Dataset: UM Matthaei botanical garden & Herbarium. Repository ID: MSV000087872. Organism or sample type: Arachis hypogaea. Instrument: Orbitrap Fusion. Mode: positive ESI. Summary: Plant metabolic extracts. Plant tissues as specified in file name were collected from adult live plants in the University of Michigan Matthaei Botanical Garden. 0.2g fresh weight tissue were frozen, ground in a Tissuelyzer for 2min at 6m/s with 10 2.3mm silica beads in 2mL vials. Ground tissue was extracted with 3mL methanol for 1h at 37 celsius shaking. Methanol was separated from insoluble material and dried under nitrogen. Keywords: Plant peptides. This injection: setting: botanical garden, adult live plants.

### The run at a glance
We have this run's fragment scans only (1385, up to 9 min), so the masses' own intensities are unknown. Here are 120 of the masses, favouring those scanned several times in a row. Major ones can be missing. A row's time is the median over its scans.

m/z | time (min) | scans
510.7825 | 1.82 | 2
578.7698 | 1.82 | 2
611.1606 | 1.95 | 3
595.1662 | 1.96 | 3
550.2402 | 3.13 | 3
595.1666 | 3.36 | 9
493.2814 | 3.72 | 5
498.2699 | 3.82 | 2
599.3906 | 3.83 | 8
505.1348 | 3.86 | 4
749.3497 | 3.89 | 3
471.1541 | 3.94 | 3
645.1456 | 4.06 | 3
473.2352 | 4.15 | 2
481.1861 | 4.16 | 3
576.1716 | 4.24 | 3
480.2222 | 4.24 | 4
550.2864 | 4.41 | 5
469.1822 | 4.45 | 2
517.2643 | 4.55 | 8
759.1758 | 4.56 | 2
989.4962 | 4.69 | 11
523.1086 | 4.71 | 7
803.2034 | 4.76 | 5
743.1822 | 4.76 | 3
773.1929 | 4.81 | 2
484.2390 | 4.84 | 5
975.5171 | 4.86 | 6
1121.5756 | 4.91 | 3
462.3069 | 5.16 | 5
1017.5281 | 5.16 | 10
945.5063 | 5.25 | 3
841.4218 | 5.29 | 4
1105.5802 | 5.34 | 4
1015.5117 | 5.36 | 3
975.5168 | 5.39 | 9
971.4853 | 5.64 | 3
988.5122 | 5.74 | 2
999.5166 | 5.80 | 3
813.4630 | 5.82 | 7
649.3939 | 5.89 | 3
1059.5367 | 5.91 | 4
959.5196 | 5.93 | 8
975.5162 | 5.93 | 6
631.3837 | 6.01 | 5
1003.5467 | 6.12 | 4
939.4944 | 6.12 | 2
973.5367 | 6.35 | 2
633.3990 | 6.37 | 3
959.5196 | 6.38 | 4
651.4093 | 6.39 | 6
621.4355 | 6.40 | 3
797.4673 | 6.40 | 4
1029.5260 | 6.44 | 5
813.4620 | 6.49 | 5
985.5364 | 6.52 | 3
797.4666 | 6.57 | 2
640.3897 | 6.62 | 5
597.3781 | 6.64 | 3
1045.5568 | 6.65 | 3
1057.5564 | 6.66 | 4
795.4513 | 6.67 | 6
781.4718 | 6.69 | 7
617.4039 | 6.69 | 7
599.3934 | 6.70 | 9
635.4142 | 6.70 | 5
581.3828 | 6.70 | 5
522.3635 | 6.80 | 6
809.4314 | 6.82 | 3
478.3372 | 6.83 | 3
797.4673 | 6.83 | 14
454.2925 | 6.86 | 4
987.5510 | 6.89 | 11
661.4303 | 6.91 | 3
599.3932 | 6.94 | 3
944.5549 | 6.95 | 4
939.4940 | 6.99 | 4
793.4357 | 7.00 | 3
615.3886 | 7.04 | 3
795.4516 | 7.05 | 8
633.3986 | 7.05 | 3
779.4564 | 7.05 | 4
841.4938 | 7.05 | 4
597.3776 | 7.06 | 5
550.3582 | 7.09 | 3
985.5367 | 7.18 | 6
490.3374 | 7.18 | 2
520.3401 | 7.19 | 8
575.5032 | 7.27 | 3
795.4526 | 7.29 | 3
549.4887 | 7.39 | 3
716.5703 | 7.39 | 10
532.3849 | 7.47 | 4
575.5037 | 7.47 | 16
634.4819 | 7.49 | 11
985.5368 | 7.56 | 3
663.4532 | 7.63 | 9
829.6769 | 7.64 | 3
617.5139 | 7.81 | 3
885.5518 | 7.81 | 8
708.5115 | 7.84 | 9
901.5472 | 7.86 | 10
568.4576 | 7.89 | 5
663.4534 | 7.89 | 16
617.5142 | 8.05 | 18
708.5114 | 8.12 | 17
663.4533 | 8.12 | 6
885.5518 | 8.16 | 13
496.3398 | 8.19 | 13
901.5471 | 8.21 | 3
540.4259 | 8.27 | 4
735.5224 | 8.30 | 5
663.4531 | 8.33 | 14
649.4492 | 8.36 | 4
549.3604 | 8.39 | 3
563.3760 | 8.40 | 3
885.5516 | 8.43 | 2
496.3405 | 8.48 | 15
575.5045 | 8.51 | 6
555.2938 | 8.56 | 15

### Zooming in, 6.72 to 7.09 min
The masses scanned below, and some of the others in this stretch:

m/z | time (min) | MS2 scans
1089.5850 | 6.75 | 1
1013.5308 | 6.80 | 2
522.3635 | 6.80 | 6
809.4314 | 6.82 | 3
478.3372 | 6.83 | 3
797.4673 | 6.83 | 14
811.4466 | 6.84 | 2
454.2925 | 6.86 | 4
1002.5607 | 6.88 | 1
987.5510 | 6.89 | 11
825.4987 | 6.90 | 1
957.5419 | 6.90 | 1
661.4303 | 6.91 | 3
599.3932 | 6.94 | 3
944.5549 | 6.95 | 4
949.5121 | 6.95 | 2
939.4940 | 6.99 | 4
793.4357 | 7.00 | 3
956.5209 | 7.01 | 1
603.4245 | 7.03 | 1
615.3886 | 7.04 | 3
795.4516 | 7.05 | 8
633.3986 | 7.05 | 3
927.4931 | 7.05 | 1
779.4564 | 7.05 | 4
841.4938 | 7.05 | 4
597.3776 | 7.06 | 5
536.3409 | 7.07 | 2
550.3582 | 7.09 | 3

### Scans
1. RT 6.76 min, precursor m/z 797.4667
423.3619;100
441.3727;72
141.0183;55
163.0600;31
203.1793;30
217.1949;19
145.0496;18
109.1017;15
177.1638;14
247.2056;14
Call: Tentatively Soyasaponin III, CC1(C)CC(O)C2(C)CCC3(C)C(=CCC4C5(C)CCC(OC6OC(C(=O)O)C(O)C(O)C6OC6OC(CO)C(O)C(O)C6O)C(C)(CO)C5CCC43C)C2C1 or a related isomer (C42H68O14, [M+H]+).
Peaks: 441.3727: C30H49O2+; 423.3619: C30H47O+; 247.2056: C17H27O+; 217.1949: C16H25+; 203.1793: C15H23+; 177.1638: C13H21+; 163.0600: C6H11O5+; 145.0496: C6H9O4+; 141.0183: C6H5O4+; 109.1017: C8H13+

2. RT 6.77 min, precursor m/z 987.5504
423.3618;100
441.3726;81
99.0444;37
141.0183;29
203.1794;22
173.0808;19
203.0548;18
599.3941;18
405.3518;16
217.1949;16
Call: C50H83O19+; most likely C50H82O19 as [M+H]+. No structure assigned.
Peaks: 599.3941: C36H55O7+; 441.3726: C30H49O2+; 423.3618: C30H47O+; 405.3518: C30H45+; 217.1949: C16H25+; 203.1794: C15H23+; 203.0548: C8H11O6+; 173.0808: C8H13O4+; 141.0183: C6H5O4+; 99.0444: C5H7O2+

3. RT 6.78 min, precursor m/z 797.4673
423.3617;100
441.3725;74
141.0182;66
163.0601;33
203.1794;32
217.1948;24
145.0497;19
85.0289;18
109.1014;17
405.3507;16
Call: Tentatively Soyasaponin III, CC1(C)CC(O)C2(C)CCC3(C)C(=CCC4C5(C)CCC(OC6OC(C(=O)O)C(O)C(O)C6OC6OC(CO)C(O)C(O)C6O)C(C)(CO)C5CCC43C)C2C1 or a related isomer (C42H68O14, [M+H]+).
Peaks: 441.3725: C30H49O2+; 423.3617: C30H47O+; 405.3507: C30H45+; 217.1948: C16H25+; 203.1794: C15H23+; 163.0601: C6H11O5+; 145.0497: C6H9O4+; 141.0182: C6H5O4+; 109.1014: C8H13+; 85.0289: C4H5O2+
Possible structures for C42H68O14 [M+H]+ (probability): Soyasaponin III, CC1(C)CC(O)C2(C)CCC3(C)C(=CCC4C5(C)CCC(OC6OC(C(=O)O)C(O)C(O)C6OC6OC(CO)C(O)C(O)C6O)C(C)(CO)C5CCC43C)C2C1 (0.29); something else (0.71)

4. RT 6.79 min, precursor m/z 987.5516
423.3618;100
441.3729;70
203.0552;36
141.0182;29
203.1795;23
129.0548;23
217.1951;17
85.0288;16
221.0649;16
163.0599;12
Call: C50H83O19+; most likely C50H82O19 as [M+H]+. No structure assigned.
Peaks: 441.3729: C30H49O2+; 423.3618: C30H47O+; 221.0649: C8H13O7+; 217.1951: C16H25+; 203.1795: C15H23+; 203.0552: C8H11O6+; 163.0599: C6H11O5+; 141.0182: C6H5O4+; 129.0548: C6H9O3+; 85.0288: C4H5O2+

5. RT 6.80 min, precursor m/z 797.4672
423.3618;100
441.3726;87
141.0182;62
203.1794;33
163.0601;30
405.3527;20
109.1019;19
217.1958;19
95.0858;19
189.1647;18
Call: Tentatively Soyasaponin III, CC1(C)CC(O)C2(C)CCC3(C)C(=CCC4C5(C)CCC(OC6OC(C(=O)O)C(O)C(O)C6OC6OC(CO)C(O)C(O)C6O)C(C)(CO)C5CCC43C)C2C1 or a related isomer (C42H68O14, [M+H]+).
Peaks: 441.3726: C30H49O2+; 423.3618: C30H47O+; 405.3527: C30H45+; 217.1958: C16H25+; 203.1794: C15H23+; 163.0601: C6H11O5+; 141.0182: C6H5O4+; 109.1019: C8H13+; 95.0858: C7H11+
Possible structures for C42H68O14 [M+H]+ (probability): Soyasaponin III, CC1(C)CC(O)C2(C)CCC3(C)C(=CCC4C5(C)CCC(OC6OC(C(=O)O)C(O)C(O)C6OC6OC(CO)C(O)C(O)C6O)C(C)(CO)C5CCC43C)C2C1 (0.29); something else (0.71)

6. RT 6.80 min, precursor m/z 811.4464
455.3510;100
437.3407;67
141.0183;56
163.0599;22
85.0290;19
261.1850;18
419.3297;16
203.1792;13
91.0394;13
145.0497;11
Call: C42H67O15+; most likely C42H66O15 as [M+H]+. No structure assigned.
Peaks: 455.3510: C30H47O3+; 437.3407: C30H45O2+; 419.3297: C30H43O+; 261.1850: C17H25O2+; 203.1792: C15H23+; 163.0599: C6H11O5+; 145.0497: C6H9O4+; 141.0183: C6H5O4+; 91.0394: C3H7O3+; 85.0290: C4H5O2+
Possible structures for C42H66O15 [M+H]+ (probability): Azukisaponin III, CC1(C(=O)O)CCC2(C)CCC3(C)C(=CCC4C5(C)CCC(OC6OC(C(=O)O)C(O)C(O)C6OC6OC(CO)C(O)C(O)C6O)C(C)(CO)C5CCC43C)C2C1 (0.12); something else (0.88)

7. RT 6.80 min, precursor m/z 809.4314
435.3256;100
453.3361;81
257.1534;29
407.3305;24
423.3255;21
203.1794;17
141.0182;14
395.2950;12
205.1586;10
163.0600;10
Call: C42H65O15+; most likely C42H64O15 as [M+H]+. No structure assigned.
Peaks: 453.3361: C30H45O3+; 435.3256: C30H43O2+; 423.3255: C29H43O2+; 407.3305: C29H43O+; 395.2950: C27H39O2+; 257.1534: C17H21O2+; 205.1586: C14H21O+; 203.1794: C15H23+; 163.0600: C6H11O5+; 141.0182: C6H5O4+
Possible structures for C42H64O15 [M+H]+ (probability): CC12CC(OC1=O)C1(C)CCC3(C)C(=CCC4C5(C)CCC(OC6OC(C(=O)O)C(O)C(O)C6OC6OC(CO)C(O)C(O)C6O)C(C)(CO)C5CCC43C)C1C2 (0.23); something else (0.77)

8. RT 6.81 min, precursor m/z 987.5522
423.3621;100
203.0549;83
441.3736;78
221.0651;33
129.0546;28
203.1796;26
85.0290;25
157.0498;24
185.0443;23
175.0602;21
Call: C50H83O19+; most likely C50H82O19 as [M+H]+. No structure assigned.
Peaks: 441.3736: C30H49O2+; 423.3621: C30H47O+; 221.0651: C8H13O7+; 203.1796: C15H23+; 203.0549: C8H11O6+; 185.0443: C8H9O5+; 175.0602: C7H11O5+; 157.0498: C7H9O4+; 129.0546: C6H9O3+; 85.0290: C4H5O2+

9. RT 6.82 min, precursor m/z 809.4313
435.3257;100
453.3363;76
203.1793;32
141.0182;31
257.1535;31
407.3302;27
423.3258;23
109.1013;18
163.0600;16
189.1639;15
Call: C42H65O15+; most likely C42H64O15 as [M+H]+. No structure assigned.
Peaks: 453.3363: C30H45O3+; 435.3257: C30H43O2+; 423.3258: C29H43O2+; 407.3302: C29H43O+; 257.1535: C17H21O2+; 203.1793: C15H23+; 163.0600: C6H11O5+; 141.0182: C6H5O4+; 109.1013: C8H13+
Possible structures for C42H64O15 [M+H]+ (probability): CC12CC(OC1=O)C1(C)CCC3(C)C(=CCC4C5(C)CCC(OC6OC(C(=O)O)C(O)C(O)C6OC6OC(CO)C(O)C(O)C6O)C(C)(CO)C5CCC43C)C1C2 (0.23); something else (0.77)

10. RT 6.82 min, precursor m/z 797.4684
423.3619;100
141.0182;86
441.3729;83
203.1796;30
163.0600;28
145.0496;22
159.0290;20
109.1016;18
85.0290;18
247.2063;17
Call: Tentatively Soyasaponin III, CC1(C)CC(O)C2(C)CCC3(C)C(=CCC4C5(C)CCC(OC6OC(C(=O)O)C(O)C(O)C6OC6OC(CO)C(O)C(O)C6O)C(C)(CO)C5CCC43C)C2C1 or a related isomer (C42H68O14, [M+H]+).
Peaks: 441.3729: C30H49O2+; 423.3619: C30H47O+; 247.2063: C17H27O+; 203.1796: C15H23+; 163.0600: C6H11O5+; 159.0290: C6H7O5+; 145.0496: C6H9O4+; 141.0182: C6H5O4+; 109.1016: C8H13+; 85.0290: C4H5O2+
Possible structures for C42H68O14 [M+H]+ (probability): Soyasaponin III, CC1(C)CC(O)C2(C)CCC3(C)C(=CCC4C5(C)CCC(OC6OC(C(=O)O)C(O)C(O)C6OC6OC(CO)C(O)C(O)C6O)C(C)(CO)C5CCC43C)C2C1 (0.29); something else (0.71)

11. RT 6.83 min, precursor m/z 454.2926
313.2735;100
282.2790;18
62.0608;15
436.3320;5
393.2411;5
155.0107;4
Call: [M+H]+ of LPE 16:0, C21H44NO7P (rule-based lipid annotation).
Peaks: 393.2411: C19H38O6P+ (loss of C2H7NO); 313.2735: C19H37O3+; 282.2790: C18H36NO+; 155.0107: C3H8O5P+; 62.0608: C2H8NO+

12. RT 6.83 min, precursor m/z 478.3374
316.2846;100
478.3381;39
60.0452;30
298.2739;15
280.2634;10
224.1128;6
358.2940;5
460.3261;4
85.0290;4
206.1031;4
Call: Ion formula C24H48NO8+; adduct and structure open.
Peaks: 478.3381: precursor; 460.3261: C24H46NO7+ (loss of H2O); 358.2940: C20H40NO4+; 316.2846: C18H38NO3+; 298.2739: C18H36NO2+; 280.2634: C18H34NO+; 224.1128: C8H18NO6+; 60.0452: C2H6NO+

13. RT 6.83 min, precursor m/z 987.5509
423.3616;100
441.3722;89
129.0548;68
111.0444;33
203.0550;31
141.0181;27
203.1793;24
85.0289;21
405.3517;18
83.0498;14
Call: C50H83O19+; most likely C50H82O19 as [M+H]+. No structure assigned.
Peaks: 441.3722: C30H49O2+; 423.3616: C30H47O+; 405.3517: C30H45+; 203.1793: C15H23+; 203.0550: C8H11O6+; 141.0181: C6H5O4+; 129.0548: C6H9O3+; 111.0444: C6H7O2+; 85.0289: C4H5O2+; 83.0498: C5H7O+

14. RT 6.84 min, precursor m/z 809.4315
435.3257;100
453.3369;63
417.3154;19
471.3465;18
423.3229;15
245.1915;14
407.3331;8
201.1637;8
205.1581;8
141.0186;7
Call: Ion formula C42H65O15+; adduct and structure open.
Peaks: 471.3465: C30H47O4+; 453.3369: C30H45O3+; 435.3257: C30H43O2+; 417.3154: C30H41O+; 407.3331: C29H43O+; 205.1581: C14H21O+; 201.1637: C15H21+; 141.0186: C6H5O4+
Possible structures for C42H64O15 [M+H]+ (probability): CC12CC(OC1=O)C1(C)CCC3(C)C(=CCC4C5(C)CCC(OC6OC(C(=O)O)C(O)C(O)C6OC6OC(CO)C(O)C(O)C6O)C(C)(CO)C5CCC43C)C1C2 (0.26); CC1(C(=O)O)CCC2(C)CCC3(C)C(=C2C1)C=CC1C2(C)CCC(OC4OC(C(=O)O)C(O)C(O)C4OC4OC(CO)C(O)C(O)C4O)C(C)(CO)C2CCC13C (in silico) (0.07); something else (0.67)

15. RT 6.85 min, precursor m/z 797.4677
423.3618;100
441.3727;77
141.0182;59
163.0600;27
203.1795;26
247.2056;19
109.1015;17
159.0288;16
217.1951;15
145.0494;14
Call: Tentatively Soyasaponin III, CC1(C)CC(O)C2(C)CCC3(C)C(=CCC4C5(C)CCC(OC6OC(C(=O)O)C(O)C(O)C6OC6OC(CO)C(O)C(O)C6O)C(C)(CO)C5CCC43C)C2C1 or a related isomer (C42H68O14, [M+H]+).
Peaks: 441.3727: C30H49O2+; 423.3618: C30H47O+; 247.2056: C17H27O+; 217.1951: C16H25+; 203.1795: C15H23+; 163.0600: C6H11O5+; 159.0288: C6H7O5+; 145.0494: C6H9O4+; 141.0182: C6H5O4+; 109.1015: C8H13+
Possible structures for C42H68O14 [M+H]+ (probability): Soyasaponin III, CC1(C)CC(O)C2(C)CCC3(C)C(=CCC4C5(C)CCC(OC6OC(C(=O)O)C(O)C(O)C6OC6OC(CO)C(O)C(O)C6O)C(C)(CO)C5CCC43C)C2C1 (0.29); something else (0.71)

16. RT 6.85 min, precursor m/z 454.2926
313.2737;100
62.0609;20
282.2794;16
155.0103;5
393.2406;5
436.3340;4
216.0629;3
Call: Fragments are those of a lysophosphatidylethanolamine. Mass fits LPE 16:0, C21H44NO7P, as [M+H]+.
Peaks: 393.2406: C19H38O6P+ (loss of C2H7NO); 313.2737: C19H37O3+; 282.2794: C18H36NO+; 155.0103: C3H8O5P+; 62.0609: C2H8NO+

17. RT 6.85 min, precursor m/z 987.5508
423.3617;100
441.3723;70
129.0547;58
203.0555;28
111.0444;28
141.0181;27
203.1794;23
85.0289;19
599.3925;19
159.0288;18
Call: C50H83O19+; most likely C50H82O19 as [M+H]+. No structure assigned.
Peaks: 599.3925: C36H55O7+; 441.3723: C30H49O2+; 423.3617: C30H47O+; 203.1794: C15H23+; 203.0555: C8H11O6+; 159.0288: C6H7O5+; 141.0181: C6H5O4+; 129.0547: C6H9O3+; 111.0444: C6H7O2+; 85.0289: C4H5O2+

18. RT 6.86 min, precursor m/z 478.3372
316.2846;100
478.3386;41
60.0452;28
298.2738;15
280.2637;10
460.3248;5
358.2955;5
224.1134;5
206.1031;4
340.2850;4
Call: Ion formula C24H48NO8+; adduct and structure open.
Peaks: 478.3386: precursor; 358.2955: C20H40NO4+; 316.2846: C18H38NO3+; 298.2738: C18H36NO2+; 280.2637: C18H34NO+; 224.1134: C8H18NO6+; 206.1031: C8H16NO5+; 60.0452: C2H6NO+

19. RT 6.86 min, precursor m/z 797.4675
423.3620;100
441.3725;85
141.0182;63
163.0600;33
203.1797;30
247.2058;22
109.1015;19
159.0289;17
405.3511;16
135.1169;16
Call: Tentatively Soyasaponin III, CC1(C)CC(O)C2(C)CCC3(C)C(=CCC4C5(C)CCC(OC6OC(C(=O)O)C(O)C(O)C6OC6OC(CO)C(O)C(O)C6O)C(C)(CO)C5CCC43C)C2C1 or a related isomer (C42H68O14, [M+H]+).
Peaks: 441.3725: C30H49O2+; 423.3620: C30H47O+; 405.3511: C30H45+; 247.2058: C17H27O+; 203.1797: C15H23+; 163.0600: C6H11O5+; 159.0289: C6H7O5+; 141.0182: C6H5O4+; 135.1169: C10H15+; 109.1015: C8H13+
Possible structures for C42H68O14 [M+H]+ (probability): Soyasaponin III, CC1(C)CC(O)C2(C)CCC3(C)C(=CCC4C5(C)CCC(OC6OC(C(=O)O)C(O)C(O)C6OC6OC(CO)C(O)C(O)C6O)C(C)(CO)C5CCC43C)C2C1 (0.29); something else (0.71)

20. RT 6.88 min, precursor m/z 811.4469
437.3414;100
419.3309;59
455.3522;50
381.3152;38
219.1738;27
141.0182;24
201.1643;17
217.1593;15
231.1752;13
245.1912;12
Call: C42H67O15+; most likely C42H66O15 as [M+H]+. No structure assigned.
Peaks: 455.3522: C30H47O3+; 437.3414: C30H45O2+; 419.3309: C30H43O+; 381.3152: C27H41O+; 245.1912: C17H25O+; 231.1752: C16H23O+; 219.1738: C15H23O+; 217.1593: C15H21O+; 201.1643: C15H21+; 141.0182: C6H5O4+

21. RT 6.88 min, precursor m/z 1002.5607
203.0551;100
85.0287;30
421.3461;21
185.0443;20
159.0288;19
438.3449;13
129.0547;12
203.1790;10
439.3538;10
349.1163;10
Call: Ion formula probably C50H84NO19+. This ion alone may not settle the call.
Peaks: 438.3449: C22H48NO7+; 421.3461: C30H45O+; 203.1790: C15H23+; 203.0551: C8H11O6+; 185.0443: C8H9O5+; 159.0288: C6H7O5+; 129.0547: C6H9O3+; 85.0287: C4H5O2+

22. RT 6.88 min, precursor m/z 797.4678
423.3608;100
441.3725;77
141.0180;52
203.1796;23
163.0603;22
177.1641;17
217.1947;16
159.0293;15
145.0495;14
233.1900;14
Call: Tentatively Soyasaponin III, CC1(C)CC(O)C2(C)CCC3(C)C(=CCC4C5(C)CCC(OC6OC(C(=O)O)C(O)C(O)C6OC6OC(CO)C(O)C(O)C6O)C(C)(CO)C5CCC43C)C2C1 or a related isomer (C42H68O14, [M+H]+).
Peaks: 441.3725: C30H49O2+; 423.3608: C30H47O+; 233.1900: C16H25O+; 217.1947: C16H25+; 203.1796: C15H23+; 177.1641: C13H21+; 163.0603: C6H11O5+; 159.0293: C6H7O5+; 145.0495: C6H9O4+; 141.0180: C6H5O4+

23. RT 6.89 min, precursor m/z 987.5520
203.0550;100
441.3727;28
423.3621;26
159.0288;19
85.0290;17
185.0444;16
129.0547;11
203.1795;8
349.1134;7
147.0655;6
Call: Ion formula C50H83O19+; adduct and structure open.
Peaks: 441.3727: C30H49O2+; 423.3621: C30H47O+; 349.1134: C14H21O10+; 203.1795: C15H23+; 203.0550: C8H11O6+; 185.0444: C8H9O5+; 159.0288: C6H7O5+; 147.0655: C6H11O4+; 129.0547: C6H9O3+; 85.0290: C4H5O2+

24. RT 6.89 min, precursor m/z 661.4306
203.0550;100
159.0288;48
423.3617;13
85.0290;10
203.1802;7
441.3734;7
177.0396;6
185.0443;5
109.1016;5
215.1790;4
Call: Ion formula probably C38H61O9+. This ion alone may not settle the call.
Peaks: 441.3734: C30H49O2+; 423.3617: C30H47O+; 203.1802: C15H23+; 203.0550: C8H11O6+; 185.0443: C8H9O5+; 177.0396: C6H9O6+; 159.0288: C6H7O5+; 109.1016: C8H13+; 85.0290: C4H5O2+

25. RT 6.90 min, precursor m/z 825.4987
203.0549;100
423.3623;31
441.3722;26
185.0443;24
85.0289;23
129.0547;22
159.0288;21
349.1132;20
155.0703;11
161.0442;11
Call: Ion formula probably C44H73O14+.
Peaks: 441.3722: C30H49O2+; 423.3623: C30H47O+; 349.1132: C14H21O10+; 203.0549: C8H11O6+; 185.0443: C8H9O5+; 161.0442: C6H9O5+; 159.0288: C6H7O5+; 155.0703: C8H11O3+; 129.0547: C6H9O3+; 85.0289: C4H5O2+

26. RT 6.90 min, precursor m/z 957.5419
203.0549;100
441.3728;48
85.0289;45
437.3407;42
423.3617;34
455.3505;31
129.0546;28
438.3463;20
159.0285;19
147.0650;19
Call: Ion formula probably C49H81O18+.
Peaks: 455.3505: C30H47O3+; 441.3728: C30H49O2+; 437.3407: C30H45O2+; 423.3617: C30H47O+; 203.0549: C8H11O6+; 159.0285: C6H7O5+; 147.0650: C6H11O4+; 129.0546: C6H9O3+; 85.0289: C4H5O2+

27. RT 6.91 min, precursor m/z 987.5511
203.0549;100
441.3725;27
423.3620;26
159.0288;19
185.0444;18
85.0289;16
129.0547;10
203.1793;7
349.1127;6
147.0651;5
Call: Ion formula C50H83O19+; adduct and structure open.
Peaks: 441.3725: C30H49O2+; 423.3620: C30H47O+; 349.1127: C14H21O10+; 203.1793: C15H23+; 203.0549: C8H11O6+; 185.0444: C8H9O5+; 159.0288: C6H7O5+; 147.0651: C6H11O4+; 129.0547: C6H9O3+; 85.0289: C4H5O2+

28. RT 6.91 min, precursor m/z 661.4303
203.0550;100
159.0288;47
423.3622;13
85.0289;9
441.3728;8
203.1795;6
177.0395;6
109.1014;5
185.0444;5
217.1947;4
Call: Formula candidates: C38H61O9+ 0.67. The first would be C38H60O9 as [M+H]+. Assuming C38H61O9+: assigned product ions: 441.3728 C30H49O2+, 423.3622 C30H47O+, 217.1947 C16H25+, 203.1795 C15H23+, 203.0550 C8H11O6+, 185.0444 C8H9O5+, 177.0395 C6H9O6+, 159.0288 C6H7O5+, 109.1014 C8H13+, 85.0289 C4H5O2+. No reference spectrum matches.

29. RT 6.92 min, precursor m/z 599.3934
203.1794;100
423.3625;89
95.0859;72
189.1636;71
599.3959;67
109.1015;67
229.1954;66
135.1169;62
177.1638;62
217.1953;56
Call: Ion formula C36H55O7+; adduct and structure open.
Peaks: 599.3959: precursor; 423.3625: C30H47O+; 229.1954: C17H25+; 217.1953: C16H25+; 203.1794: C15H23+; 177.1638: C13H21+; 135.1169: C10H15+; 109.1015: C8H13+; 95.0859: C7H11+

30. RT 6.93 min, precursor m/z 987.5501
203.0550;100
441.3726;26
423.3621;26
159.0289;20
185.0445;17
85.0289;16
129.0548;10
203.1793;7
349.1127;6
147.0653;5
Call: Ion formula C50H83O19+; adduct and structure open.
Peaks: 441.3726: C30H49O2+; 423.3621: C30H47O+; 349.1127: C14H21O10+; 203.1793: C15H23+; 203.0550: C8H11O6+; 185.0445: C8H9O5+; 159.0289: C6H7O5+; 147.0653: C6H11O4+; 129.0548: C6H9O3+; 85.0289: C4H5O2+

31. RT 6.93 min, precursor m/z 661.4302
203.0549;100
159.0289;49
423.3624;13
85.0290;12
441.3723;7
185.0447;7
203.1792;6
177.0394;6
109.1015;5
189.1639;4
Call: Formula candidates: C38H61O9+ 0.71. The first would be C38H60O9 as [M+H]+. Assuming C38H61O9+: fragment formulas: 441.3723 C30H49O2+, 423.3624 C30H47O+, 203.1792 C15H23+, 203.0549 C8H11O6+, 185.0447 C8H9O5+, 177.0394 C6H9O6+, 159.0289 C6H7O5+, 109.1015 C8H13+, 85.0290 C4H5O2+. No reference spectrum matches.

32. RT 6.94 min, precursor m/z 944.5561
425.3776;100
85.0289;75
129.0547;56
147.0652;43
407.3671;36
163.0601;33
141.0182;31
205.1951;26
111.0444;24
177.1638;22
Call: C48H78O17, [M+NH4]+, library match (level 2). SMILES CC1OC(OC2C(OC3C(OC4CCC5(C)C(CCC6(C)C5CC=C5C7CC(C)(C)CC(O)C7(C)CCC56C)C4(C)C)OC(C(=O)O)C(O)C3O)OC(CO)C(O)C2O)C(O)C(O)C1O No standard was run, so an isomer is possible.
Peaks: 425.3776: C30H49O+; 407.3671: C30H47+; 205.1951: C15H25+; 177.1638: C13H21+; 163.0601: C6H11O5+; 147.0652: C6H11O4+; 141.0182: C6H5O4+; 129.0547: C6H9O3+; 111.0444: C6H7O2+; 85.0289: C4H5O2+

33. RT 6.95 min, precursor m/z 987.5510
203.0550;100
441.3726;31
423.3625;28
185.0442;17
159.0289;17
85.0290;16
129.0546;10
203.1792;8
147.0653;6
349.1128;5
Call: Ion formula C50H83O19+; adduct and structure open.
Peaks: 441.3726: C30H49O2+; 423.3625: C30H47O+; 349.1128: C14H21O10+; 203.1792: C15H23+; 203.0550: C8H11O6+; 185.0442: C8H9O5+; 159.0289: C6H7O5+; 147.0653: C6H11O4+; 129.0546: C6H9O3+; 85.0290: C4H5O2+

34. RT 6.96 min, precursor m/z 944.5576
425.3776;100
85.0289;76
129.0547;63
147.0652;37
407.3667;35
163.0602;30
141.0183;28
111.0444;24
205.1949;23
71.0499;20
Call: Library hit: CC1OC(OC2C(OC3C(OC4CCC5(C)C(CCC6(C)C5CC=C5C7CC(C)(C)CC(O)C7(C)CCC56C)C4(C)C)OC(C(=O)O)C(O)C3O)OC(CO)C(O)C2O)C(O)C(O)C1O; C48H78O17; [M+NH4]+. No standard was run, so an isomer is possible.
Peaks: 425.3776: C30H49O+; 407.3667: C30H47+; 205.1949: C15H25+; 163.0602: C6H11O5+; 147.0652: C6H11O4+; 141.0183: C6H5O4+; 129.0547: C6H9O3+; 111.0444: C6H7O2+; 85.0289: C4H5O2+; 71.0499: C4H7O+

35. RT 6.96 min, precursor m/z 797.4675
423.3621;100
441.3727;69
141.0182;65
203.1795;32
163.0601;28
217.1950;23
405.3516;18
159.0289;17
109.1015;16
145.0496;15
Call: Tentatively Soyasaponin III, CC1(C)CC(O)C2(C)CCC3(C)C(=CCC4C5(C)CCC(OC6OC(C(=O)O)C(O)C(O)C6OC6OC(CO)C(O)C(O)C6O)C(C)(CO)C5CCC43C)C2C1 or a related isomer (C42H68O14, [M+H]+).
Peaks: 441.3727: C30H49O2+; 423.3621: C30H47O+; 405.3516: C30H45+; 217.1950: C16H25+; 203.1795: C15H23+; 163.0601: C6H11O5+; 159.0289: C6H7O5+; 145.0496: C6H9O4+; 141.0182: C6H5O4+; 109.1015: C8H13+
Possible structures for C42H68O14 [M+H]+ (probability): Soyasaponin III, CC1(C)CC(O)C2(C)CCC3(C)C(=CCC4C5(C)CCC(OC6OC(C(=O)O)C(O)C(O)C6OC6OC(CO)C(O)C(O)C6O)C(C)(CO)C5CCC43C)C2C1 (0.29); something else (0.71)

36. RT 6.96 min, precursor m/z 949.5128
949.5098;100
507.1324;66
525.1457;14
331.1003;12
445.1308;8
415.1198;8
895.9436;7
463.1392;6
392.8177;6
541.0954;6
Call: Comes out with scan 32, and the two masses fit one molecule, C48H78O17, as [M+NH4]+ there and [M+Na]+ here. Tentatively CC1OC(OC2C(OC3C(OC4CCC5(C)C(CCC6(C)C5CC=C5C7CC(C)(C)CC(O)C7(C)CCC56C)C4(C)C)OC(C(=O)O)C(O)C3O)OC(CO)C(O)C2O)C(O)C(O)C1O or a related isomer (C48H78O17, [M+Na]+). Likely class: Organooxygen compounds.
Peaks: 949.5098: precursor; 525.1457: C20H29O16+; 507.1324: C18H28NaO15+; 463.1392: C26H23O8+; 445.1308: C17H26NaO12+; 331.1003: C12H20NaO9+

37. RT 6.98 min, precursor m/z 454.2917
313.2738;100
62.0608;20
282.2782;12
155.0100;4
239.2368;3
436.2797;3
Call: LPE 16:0, C21H44NO7P, [M+H]+; lysophosphatidylethanolamine by its class-specific fragments.
Peaks: 313.2738: C19H37O3+; 282.2782: C18H36NO+; 155.0100: C3H8O5P+; 62.0608: C2H8NO+

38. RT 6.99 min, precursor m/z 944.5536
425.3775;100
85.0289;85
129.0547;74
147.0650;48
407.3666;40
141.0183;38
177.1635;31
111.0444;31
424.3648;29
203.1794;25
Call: Level 3: C48H78O17 | [M+NH4]+ | CC1OC(OC2C(OC3C(OC4CCC5(C)C(CCC6(C)C5CC=C5C7CC(C)(C)CC(O)C7(C)CCC56C)C4(C)C)OC(C(=O)O)C(O)C3O)OC(CO)C(O)C2O)C(O)C(O)C1O or isomer.
Peaks: 425.3775: C30H49O+; 407.3666: C30H47+; 203.1794: C15H23+; 177.1635: C13H21+; 147.0650: C6H11O4+; 141.0183: C6H5O4+; 129.0547: C6H9O3+; 111.0444: C6H7O2+; 85.0289: C4H5O2+

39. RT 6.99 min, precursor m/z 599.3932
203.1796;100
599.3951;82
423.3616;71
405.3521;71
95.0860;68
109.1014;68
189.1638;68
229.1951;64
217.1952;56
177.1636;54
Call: Ion formula C36H55O7+; adduct and structure open.
Peaks: 599.3951: precursor; 423.3616: C30H47O+; 405.3521: C30H45+; 229.1951: C17H25+; 217.1952: C16H25+; 203.1796: C15H23+; 177.1636: C13H21+; 109.1014: C8H13+; 95.0860: C7H11+

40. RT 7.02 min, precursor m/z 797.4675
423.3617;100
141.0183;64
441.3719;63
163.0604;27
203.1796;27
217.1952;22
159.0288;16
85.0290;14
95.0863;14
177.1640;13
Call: Tentatively Soyasaponin III, CC1(C)CC(O)C2(C)CCC3(C)C(=CCC4C5(C)CCC(OC6OC(C(=O)O)C(O)C(O)C6OC6OC(CO)C(O)C(O)C6O)C(C)(CO)C5CCC43C)C2C1 or a related isomer (C42H68O14, [M+H]+).
Peaks: 441.3719: C30H49O2+; 423.3617: C30H47O+; 217.1952: C16H25+; 203.1796: C15H23+; 177.1640: C13H21+; 163.0604: C6H11O5+; 159.0288: C6H7O5+; 141.0183: C6H5O4+; 95.0863: C7H11+; 85.0290: C4H5O2+
Possible structures for C42H68O14 [M+H]+ (probability): Soyasaponin III, CC1(C)CC(O)C2(C)CCC3(C)C(=CCC4C5(C)CCC(OC6OC(C(=O)O)C(O)C(O)C6OC6OC(CO)C(O)C(O)C6O)C(C)(CO)C5CCC43C)C2C1 (0.29); something else (0.71)

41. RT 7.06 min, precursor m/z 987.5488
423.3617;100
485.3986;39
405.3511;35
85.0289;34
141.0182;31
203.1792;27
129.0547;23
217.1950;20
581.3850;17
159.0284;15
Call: C50H83O19+; most likely C50H82O19 as [M+H]+. No structure assigned.
Peaks: 581.3850: C36H53O6+; 485.3986: C32H53O3+; 423.3617: C30H47O+; 405.3511: C30H45+; 217.1950: C16H25+; 203.1792: C15H23+; 159.0284: C6H7O5+; 141.0182: C6H5O4+; 129.0547: C6H9O3+; 85.0289: C4H5O2+

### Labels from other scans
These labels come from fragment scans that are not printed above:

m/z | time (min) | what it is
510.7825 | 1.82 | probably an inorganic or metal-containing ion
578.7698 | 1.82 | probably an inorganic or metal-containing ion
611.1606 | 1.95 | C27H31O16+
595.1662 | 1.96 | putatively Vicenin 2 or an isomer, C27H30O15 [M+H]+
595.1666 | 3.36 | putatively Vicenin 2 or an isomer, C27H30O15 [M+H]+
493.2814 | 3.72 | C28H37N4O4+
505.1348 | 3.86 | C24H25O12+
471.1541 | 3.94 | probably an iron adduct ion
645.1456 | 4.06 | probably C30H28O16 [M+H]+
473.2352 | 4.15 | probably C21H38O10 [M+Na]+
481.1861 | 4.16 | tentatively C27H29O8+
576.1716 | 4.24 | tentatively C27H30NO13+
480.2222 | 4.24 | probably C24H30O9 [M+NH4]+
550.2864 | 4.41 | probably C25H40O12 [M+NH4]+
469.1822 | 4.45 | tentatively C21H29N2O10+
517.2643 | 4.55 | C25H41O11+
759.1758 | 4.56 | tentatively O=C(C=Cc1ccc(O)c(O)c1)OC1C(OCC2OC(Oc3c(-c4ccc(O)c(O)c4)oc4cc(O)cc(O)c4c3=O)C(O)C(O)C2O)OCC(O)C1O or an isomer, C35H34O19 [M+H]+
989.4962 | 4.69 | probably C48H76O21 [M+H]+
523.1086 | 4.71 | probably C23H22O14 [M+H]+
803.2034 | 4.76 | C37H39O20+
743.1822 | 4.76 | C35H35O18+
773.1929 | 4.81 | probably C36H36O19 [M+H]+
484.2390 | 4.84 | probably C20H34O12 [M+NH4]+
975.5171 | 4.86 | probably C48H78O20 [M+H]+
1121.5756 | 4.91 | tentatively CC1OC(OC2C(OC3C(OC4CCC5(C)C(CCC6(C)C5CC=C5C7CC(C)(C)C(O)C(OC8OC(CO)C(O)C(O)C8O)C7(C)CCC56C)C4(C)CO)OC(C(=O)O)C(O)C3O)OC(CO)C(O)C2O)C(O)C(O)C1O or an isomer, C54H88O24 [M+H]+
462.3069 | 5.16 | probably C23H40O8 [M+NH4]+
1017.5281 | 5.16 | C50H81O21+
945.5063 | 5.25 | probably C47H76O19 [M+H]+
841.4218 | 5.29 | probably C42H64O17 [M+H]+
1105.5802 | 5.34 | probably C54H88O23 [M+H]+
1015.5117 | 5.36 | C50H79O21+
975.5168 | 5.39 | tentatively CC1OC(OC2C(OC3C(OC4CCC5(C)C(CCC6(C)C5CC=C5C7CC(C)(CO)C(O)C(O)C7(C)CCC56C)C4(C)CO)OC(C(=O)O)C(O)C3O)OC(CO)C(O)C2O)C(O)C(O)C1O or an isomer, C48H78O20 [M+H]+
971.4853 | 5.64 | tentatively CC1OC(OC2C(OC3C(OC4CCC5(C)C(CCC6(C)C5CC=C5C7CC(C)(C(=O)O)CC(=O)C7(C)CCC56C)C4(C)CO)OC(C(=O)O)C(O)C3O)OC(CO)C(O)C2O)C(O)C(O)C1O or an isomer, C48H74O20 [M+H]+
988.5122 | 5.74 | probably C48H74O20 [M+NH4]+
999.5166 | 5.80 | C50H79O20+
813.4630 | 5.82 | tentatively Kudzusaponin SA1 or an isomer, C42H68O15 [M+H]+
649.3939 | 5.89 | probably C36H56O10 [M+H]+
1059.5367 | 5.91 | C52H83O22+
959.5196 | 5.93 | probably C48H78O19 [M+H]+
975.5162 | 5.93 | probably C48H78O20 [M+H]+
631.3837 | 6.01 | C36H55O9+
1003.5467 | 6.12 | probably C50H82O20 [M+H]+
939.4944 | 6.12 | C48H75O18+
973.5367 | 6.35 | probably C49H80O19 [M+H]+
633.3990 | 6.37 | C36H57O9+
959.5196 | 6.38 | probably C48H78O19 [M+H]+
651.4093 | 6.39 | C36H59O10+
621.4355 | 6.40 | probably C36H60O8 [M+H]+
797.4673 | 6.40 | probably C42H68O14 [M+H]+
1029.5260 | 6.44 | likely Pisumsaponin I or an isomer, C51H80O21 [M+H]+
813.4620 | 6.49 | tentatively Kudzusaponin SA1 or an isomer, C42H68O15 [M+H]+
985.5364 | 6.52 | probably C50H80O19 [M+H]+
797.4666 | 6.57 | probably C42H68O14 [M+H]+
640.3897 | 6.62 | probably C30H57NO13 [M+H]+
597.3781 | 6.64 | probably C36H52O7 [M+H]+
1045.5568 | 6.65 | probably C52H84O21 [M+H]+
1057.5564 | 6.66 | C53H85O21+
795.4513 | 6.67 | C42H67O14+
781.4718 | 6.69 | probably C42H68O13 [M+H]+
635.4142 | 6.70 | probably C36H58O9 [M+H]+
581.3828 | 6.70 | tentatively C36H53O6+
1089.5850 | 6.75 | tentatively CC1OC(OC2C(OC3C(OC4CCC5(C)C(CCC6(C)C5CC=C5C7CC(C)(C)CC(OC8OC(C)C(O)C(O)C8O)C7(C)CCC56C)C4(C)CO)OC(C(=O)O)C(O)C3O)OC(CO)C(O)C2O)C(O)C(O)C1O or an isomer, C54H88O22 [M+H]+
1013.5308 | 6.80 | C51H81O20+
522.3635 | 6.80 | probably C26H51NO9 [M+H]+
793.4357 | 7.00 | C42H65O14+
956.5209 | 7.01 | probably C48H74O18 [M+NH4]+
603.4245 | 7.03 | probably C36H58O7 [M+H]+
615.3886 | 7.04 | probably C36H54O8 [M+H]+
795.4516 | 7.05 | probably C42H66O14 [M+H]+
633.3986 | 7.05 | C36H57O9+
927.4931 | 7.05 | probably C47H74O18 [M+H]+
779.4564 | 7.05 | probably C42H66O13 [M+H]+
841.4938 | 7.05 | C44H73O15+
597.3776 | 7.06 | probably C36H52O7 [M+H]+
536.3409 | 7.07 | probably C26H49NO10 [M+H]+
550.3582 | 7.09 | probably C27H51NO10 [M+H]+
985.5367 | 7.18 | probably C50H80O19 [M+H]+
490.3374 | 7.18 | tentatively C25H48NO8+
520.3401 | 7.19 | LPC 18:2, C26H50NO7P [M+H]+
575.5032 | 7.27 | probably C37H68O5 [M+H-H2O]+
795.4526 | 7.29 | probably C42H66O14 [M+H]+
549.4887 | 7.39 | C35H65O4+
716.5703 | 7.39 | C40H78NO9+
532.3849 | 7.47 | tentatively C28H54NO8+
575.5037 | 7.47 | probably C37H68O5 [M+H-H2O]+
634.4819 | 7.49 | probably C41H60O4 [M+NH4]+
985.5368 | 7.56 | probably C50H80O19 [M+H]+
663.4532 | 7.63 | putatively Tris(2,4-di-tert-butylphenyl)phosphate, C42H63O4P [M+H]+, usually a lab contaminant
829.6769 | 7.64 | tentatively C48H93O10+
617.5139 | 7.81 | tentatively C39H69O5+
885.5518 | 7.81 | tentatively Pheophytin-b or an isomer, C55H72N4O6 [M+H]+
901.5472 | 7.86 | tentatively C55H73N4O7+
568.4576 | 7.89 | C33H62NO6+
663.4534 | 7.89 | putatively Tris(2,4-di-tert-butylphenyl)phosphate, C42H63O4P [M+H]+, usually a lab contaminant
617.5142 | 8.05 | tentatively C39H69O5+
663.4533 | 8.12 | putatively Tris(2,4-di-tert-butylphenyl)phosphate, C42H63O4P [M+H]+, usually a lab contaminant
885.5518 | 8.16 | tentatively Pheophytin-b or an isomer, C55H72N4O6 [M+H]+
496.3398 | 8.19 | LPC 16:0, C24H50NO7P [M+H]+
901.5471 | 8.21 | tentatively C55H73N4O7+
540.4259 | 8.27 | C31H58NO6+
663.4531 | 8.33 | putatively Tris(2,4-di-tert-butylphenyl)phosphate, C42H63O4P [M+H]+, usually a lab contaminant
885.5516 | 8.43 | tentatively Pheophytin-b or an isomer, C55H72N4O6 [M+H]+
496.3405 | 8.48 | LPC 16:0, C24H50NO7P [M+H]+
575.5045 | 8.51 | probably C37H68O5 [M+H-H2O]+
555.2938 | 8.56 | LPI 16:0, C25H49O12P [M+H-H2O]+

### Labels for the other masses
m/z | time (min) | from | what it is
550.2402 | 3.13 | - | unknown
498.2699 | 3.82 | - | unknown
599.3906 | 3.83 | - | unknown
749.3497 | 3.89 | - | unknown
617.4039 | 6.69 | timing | probably [M+H-H2O]+ of the molecule that gives 635.4142 (C36H58O9)
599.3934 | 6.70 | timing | probably [M+H-2H2O]+ of the molecule that gives 635.4142 (C36H58O9)
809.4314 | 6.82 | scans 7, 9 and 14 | probably C42H64O15 [M+H]+
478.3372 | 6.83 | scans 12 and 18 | C24H48NO8+
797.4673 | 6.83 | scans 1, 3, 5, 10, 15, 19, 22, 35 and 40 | tentatively Soyasaponin III or an isomer, C42H68O14 [M+H]+
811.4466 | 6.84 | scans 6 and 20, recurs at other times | probably C42H66O15 [M+H]+ (perhaps background, or a peak's tail)
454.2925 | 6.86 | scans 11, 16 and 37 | LPE 16:0, C21H44NO7P [M+H]+
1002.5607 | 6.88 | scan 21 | tentatively C50H84NO19+
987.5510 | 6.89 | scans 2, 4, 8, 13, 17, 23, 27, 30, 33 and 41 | probably C50H82O19 [M+H]+
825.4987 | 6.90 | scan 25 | tentatively C44H73O14+
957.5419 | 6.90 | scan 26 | tentatively C49H81O18+
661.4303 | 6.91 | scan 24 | tentatively C38H61O9+
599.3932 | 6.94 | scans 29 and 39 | C36H55O7+
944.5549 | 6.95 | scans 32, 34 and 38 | putatively CC1OC(OC2C(OC3C(OC4CCC5(C)C(CCC6(C)C5CC=C5C7CC(C)(C)CC(O)C7(C)CCC56C)C4(C)C)OC(C(=O)O)C(O)C3O)OC(CO)C(O)C2O)C(O)C(O)C1O or an isomer, C48H78O17 [M+NH4]+
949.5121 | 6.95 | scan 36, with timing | probably [M+Na]+ of the molecule that gives 944.5549 (C48H78O17)
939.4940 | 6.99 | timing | probably [M+H]+ of the molecule that gives 956.5209 (C48H74O18)
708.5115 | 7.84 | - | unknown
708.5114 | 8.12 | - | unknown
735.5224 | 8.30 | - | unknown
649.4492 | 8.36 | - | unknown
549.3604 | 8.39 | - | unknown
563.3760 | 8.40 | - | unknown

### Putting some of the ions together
- At 6.70 min, 3 masses probably come from one molecule, C36H58O9: 635.4142 [M+H]+, 617.4039 [M+H-H2O]+ and 599.3934 [M+H-2H2O]+.
- At 6.95 min, 2 masses probably come from one molecule, putatively CC1OC(OC2C(OC3C(OC4CCC5(C)C(CCC6(C)C5CC=C5C7CC(C)(C)CC(O)C7(C)CCC56C)C4(C)C)OC(C(=O)O)C(O)C3O)OC(CO)C(O)C2O)C(O)C(O)C1O or an isomer (C48H78O17): 944.5549 [M+NH4]+ and 949.5121 [M+Na]+.
- At 7.01 min, 2 masses probably come from one molecule, C48H74O18: 956.5209 [M+NH4]+ and 939.4940 [M+H]+.